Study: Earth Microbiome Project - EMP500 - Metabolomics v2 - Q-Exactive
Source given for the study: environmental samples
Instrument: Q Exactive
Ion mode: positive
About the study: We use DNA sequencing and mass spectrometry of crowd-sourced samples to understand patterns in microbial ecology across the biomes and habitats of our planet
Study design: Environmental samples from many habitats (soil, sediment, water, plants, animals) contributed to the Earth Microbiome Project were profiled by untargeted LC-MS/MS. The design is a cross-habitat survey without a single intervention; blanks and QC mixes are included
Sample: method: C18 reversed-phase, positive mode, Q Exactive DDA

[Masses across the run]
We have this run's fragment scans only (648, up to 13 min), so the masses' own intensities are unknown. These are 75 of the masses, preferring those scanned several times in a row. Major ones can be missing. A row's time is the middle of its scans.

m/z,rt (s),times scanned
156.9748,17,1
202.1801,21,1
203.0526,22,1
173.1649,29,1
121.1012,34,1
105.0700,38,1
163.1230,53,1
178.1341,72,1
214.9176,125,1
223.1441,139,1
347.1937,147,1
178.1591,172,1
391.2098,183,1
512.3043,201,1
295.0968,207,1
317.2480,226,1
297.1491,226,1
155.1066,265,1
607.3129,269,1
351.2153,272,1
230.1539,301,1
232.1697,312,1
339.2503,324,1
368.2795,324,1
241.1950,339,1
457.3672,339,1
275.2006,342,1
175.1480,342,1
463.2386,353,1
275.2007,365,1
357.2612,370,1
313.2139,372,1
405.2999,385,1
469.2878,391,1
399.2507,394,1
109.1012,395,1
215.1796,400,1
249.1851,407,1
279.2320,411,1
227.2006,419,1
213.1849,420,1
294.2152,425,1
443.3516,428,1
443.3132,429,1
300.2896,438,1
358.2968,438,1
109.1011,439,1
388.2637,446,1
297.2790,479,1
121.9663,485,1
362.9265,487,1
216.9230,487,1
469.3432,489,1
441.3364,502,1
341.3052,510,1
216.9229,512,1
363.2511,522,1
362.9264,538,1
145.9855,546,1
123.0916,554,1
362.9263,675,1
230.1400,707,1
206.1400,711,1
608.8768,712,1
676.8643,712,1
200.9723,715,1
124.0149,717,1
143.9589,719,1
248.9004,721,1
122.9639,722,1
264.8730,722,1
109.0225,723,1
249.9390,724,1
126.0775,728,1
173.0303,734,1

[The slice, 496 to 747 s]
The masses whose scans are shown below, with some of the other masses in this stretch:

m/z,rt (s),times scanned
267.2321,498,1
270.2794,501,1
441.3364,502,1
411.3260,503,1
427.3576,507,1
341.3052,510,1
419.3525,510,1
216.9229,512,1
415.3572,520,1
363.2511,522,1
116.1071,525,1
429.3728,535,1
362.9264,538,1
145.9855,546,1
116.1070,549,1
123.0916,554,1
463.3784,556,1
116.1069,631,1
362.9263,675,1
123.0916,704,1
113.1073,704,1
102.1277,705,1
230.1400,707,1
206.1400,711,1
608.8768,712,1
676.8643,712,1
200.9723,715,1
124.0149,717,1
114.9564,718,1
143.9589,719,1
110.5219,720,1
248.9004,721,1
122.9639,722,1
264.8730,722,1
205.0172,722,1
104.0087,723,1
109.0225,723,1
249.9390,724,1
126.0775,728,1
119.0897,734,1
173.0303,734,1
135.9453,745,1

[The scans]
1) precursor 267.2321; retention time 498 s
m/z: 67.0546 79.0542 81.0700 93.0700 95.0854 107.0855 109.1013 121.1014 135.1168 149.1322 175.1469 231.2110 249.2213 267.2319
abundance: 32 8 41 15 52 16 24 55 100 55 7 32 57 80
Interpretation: Composition C17H31O2+; not identified further. A better scan would help confirm this. Estimated probability 0.98.
Assigned peaks: 67.0546 C5H7+ | 79.0542 C6H7+ | 81.0700 C6H9+ | 93.0700 C7H9+ | 95.0854 C7H11+ | 107.0855 C8H11+ | 109.1013 C8H13+ | 121.1014 C9H13+ | 135.1168 C10H15+ | 149.1322 C11H17+ | 231.2110 C17H27+ (2 H2O lost) | 249.2213 C17H29O+ (H2O lost) | 267.2319 precursor

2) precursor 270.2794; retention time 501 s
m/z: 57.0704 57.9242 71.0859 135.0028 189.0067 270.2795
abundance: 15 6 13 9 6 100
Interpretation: Composition C17H36NO+; not identified further. Estimated probability 1.00.
Assigned peaks: 57.0704 C4H9+ | 71.0859 C5H11+ | 270.2795 precursor

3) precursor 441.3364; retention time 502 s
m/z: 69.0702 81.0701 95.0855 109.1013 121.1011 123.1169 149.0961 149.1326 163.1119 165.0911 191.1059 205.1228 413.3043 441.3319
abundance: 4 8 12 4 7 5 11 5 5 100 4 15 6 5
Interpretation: Composition C29H45O3+; not identified further. Estimated probability 1.00.
Assigned peaks: 69.0702 C5H9+ | 81.0701 C6H9+ | 95.0855 C7H11+ | 109.1013 C8H13+ | 121.1011 C9H13+ | 123.1169 C9H15+ | 149.0961 C10H13O+ | 149.1326 C11H17+ | 163.1119 C11H15O+ | 165.0911 C10H13O2+ | 191.1059 C12H15O2+ | 205.1228 C13H17O2+ | 413.3043 C27H41O3+ (C2H4 lost) | 441.3319 precursor

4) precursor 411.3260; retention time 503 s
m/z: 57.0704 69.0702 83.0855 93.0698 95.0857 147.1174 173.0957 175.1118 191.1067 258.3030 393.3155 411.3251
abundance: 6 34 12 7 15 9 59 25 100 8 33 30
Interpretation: Composition C28H43O2+; not identified further. Estimated probability 1.00.
Assigned peaks: 57.0704 C4H9+ | 69.0702 C5H9+ | 83.0855 C6H11+ | 93.0698 C7H9+ | 95.0857 C7H11+ | 147.1174 C11H15+ | 173.0957 C12H13O+ | 175.1118 C12H15O+ | 191.1067 C12H15O2+ | 393.3155 C28H41O+ (H2O lost) | 411.3251 precursor

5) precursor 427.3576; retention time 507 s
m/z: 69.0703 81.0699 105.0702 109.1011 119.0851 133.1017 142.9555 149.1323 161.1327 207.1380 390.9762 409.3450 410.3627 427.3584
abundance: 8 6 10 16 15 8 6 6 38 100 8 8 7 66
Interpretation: Composition C29H47O2+; not identified further. Estimated probability 1.00.
Assigned peaks: 69.0703 C5H9+ | 81.0699 C6H9+ | 105.0702 C8H9+ | 109.1011 C8H13+ | 119.0851 C9H11+ | 133.1017 C10H13+ | 149.1323 C11H17+ | 161.1327 C12H17+ | 207.1380 C13H19O2+ | 427.3584 precursor

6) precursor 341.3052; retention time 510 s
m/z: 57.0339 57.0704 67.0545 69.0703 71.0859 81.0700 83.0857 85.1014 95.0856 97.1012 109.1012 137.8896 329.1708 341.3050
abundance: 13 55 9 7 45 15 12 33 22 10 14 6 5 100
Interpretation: Composition C21H41O3+; not identified further. Estimated probability 1.00.
Assigned peaks: 57.0339 C3H5O+ | 57.0704 C4H9+ | 67.0545 C5H7+ | 69.0703 C5H9+ | 71.0859 C5H11+ | 81.0700 C6H9+ | 83.0857 C6H11+ | 85.1014 C6H13+ | 95.0856 C7H11+ | 97.1012 C7H13+ | 109.1012 C8H13+ | 341.3050 precursor

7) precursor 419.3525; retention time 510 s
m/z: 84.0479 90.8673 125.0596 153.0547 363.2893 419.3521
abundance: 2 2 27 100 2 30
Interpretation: Composition C27H47O3+; not identified further. Estimated probability 0.96. Likely class: Prenol lipids.
Assigned peaks: 125.0596 C7H9O2+ | 153.0547 C8H9O3+ | 419.3521 precursor

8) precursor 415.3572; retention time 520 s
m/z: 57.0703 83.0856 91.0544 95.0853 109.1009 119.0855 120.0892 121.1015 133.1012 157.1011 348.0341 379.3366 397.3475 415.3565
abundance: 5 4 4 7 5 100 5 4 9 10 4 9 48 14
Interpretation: Composition C28H47O2+; not identified further. Estimated probability 1.00. Likely class: Steroids and steroid derivatives.
Assigned peaks: 57.0703 C4H9+ | 83.0856 C6H11+ | 91.0544 C7H7+ | 95.0853 C7H11+ | 109.1009 C8H13+ | 119.0855 C9H11+ | 121.1015 C9H13+ | 133.1012 C10H13+ | 157.1011 C12H13+ | 379.3366 C28H43+ (2 H2O lost) | 397.3475 C28H45O+ (H2O lost) | 415.3565 precursor

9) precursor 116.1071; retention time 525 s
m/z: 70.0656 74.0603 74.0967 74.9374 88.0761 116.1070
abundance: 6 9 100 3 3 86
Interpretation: Composition C6H14NO+; not identified further. Estimated probability 1.00. Likely class: Carboxylic acids and derivatives.
Assigned peaks: 70.0656 C4H8N+ (C2H6O lost) | 74.0603 C3H8NO+ (C3H6 lost) | 74.0967 C4H12N+ (C2H2O lost) | 116.1070 precursor

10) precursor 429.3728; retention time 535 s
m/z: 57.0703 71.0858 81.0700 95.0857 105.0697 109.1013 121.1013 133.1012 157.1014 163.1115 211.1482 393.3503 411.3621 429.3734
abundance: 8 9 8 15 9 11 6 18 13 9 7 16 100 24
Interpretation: Ion C29H49O2+, likely [M+H]+ of C29H48O2; structure open. Estimated probability 0.75.
Assigned peaks: 57.0703 C4H9+ | 71.0858 C5H11+ | 81.0700 C6H9+ | 95.0857 C7H11+ | 105.0697 C8H9+ | 109.1013 C8H13+ | 121.1013 C9H13+ | 133.1012 C10H13+ | 157.1014 C12H13+ | 163.1115 C11H15O+ | 211.1482 C16H19+ | 411.3621 C29H47O+ (H2O lost) | 429.3734 precursor
Candidates for C29H48O2 [M+H]+, with the chance of each: 6alpha-hydroxystigmast-4-en-3-one, CCC(CCC(C)C1CCC2C3CC(O)C4=CC(=O)CCC4(C)C3CCC12C)C(C)C (0.06) | CCC(CCC(C)C1CCC2C3C(=O)C=C4CC(O)CCC4(C)C3CCC12C)C(C)C (0.06) | something else (0.88)

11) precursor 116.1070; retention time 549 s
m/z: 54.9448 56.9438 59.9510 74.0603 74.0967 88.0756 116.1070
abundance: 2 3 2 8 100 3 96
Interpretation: Composition C6H14NO+; not identified further. Estimated probability 1.00.
Assigned peaks: 74.0603 C3H8NO+ (C3H6 lost) | 74.0967 C4H12N+ (C2H2O lost) | 116.1070 precursor

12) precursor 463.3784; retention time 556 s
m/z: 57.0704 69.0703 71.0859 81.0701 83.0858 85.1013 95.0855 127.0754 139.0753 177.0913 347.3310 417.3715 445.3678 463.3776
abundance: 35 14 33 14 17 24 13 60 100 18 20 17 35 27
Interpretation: Composition C29H51O4+; not identified further. Estimated probability 0.98.
Assigned peaks: 57.0704 C4H9+ | 69.0703 C5H9+ | 71.0859 C5H11+ | 81.0701 C6H9+ | 83.0858 C6H11+ | 85.1013 C6H13+ | 95.0855 C7H11+ | 127.0754 C7H11O2+ | 139.0753 C8H11O2+ | 177.0913 C11H13O2+ | 347.3310 C24H43O+ | 417.3715 C28H49O2+ (CH2O2 lost) | 445.3678 C29H49O3+ (H2O lost) | 463.3776 precursor

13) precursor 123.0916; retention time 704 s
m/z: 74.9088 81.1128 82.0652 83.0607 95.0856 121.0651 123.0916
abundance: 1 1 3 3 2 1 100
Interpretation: Composition C7H11N2+; not identified further. Estimated probability 0.98.
Assigned peaks: 82.0652 C5H8N+ (C2H3N lost) | 83.0607 C4H7N2+ (C3H4 lost) | 123.0916 precursor

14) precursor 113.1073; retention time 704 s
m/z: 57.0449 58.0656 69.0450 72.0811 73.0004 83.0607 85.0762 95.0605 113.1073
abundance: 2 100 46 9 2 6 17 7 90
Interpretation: Ion C6H13N2+, likely [M+H]+ of C6H12N2; structure open. Estimated probability 0.81.
Assigned peaks: 58.0656 C3H8N+ (C3H5N lost) | 69.0450 C3H5N2+ (C3H8 lost) | 72.0811 C4H10N+ (C2H3N lost) | 83.0607 C4H7N2+ (C2H6 lost) | 85.0762 C4H9N2+ (C2H4 lost) | 113.1073 precursor
Candidates for C6H13N2 [M]+, with the chance of each: cyanomethyl-ethyl-dimethylazanium, CC[N+](C)(C)CC#N (0.15) | something else (0.85)

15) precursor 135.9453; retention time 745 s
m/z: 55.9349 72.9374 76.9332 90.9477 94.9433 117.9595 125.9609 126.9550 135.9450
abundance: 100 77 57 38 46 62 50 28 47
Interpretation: Likely inorganic or metal-containing ion. Estimated probability 0.80.

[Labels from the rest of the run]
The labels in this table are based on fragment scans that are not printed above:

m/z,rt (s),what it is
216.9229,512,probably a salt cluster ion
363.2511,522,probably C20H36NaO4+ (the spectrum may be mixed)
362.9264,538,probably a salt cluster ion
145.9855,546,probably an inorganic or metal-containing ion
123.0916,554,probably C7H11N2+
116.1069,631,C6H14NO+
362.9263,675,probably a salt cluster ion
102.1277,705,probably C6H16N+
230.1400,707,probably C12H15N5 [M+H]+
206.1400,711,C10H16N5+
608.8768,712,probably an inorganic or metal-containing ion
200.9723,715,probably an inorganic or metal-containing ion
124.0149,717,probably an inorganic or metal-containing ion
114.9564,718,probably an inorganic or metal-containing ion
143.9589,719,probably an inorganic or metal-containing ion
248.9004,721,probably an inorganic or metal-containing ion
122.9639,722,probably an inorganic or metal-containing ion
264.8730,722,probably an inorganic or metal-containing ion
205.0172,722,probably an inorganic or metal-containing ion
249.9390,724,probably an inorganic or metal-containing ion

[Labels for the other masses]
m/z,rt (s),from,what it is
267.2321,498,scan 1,probably C17H31O2+
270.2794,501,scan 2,C17H36NO+
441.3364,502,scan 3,C29H45O3+
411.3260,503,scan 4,C28H43O2+
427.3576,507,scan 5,C29H47O2+
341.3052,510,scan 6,C21H41O3+
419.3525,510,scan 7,C27H47O3+
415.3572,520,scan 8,C28H47O2+
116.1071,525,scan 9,C6H14NO+
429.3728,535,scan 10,probably C29H48O2 [M+H]+
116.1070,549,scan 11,C6H14NO+
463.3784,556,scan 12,C29H51O4+
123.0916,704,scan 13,C7H11N2+
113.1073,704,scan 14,probably C6H12N2 [M+H]+
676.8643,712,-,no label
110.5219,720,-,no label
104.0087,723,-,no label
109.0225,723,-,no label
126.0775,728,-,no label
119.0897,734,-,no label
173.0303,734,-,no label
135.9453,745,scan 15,probably an inorganic or metal-containing ion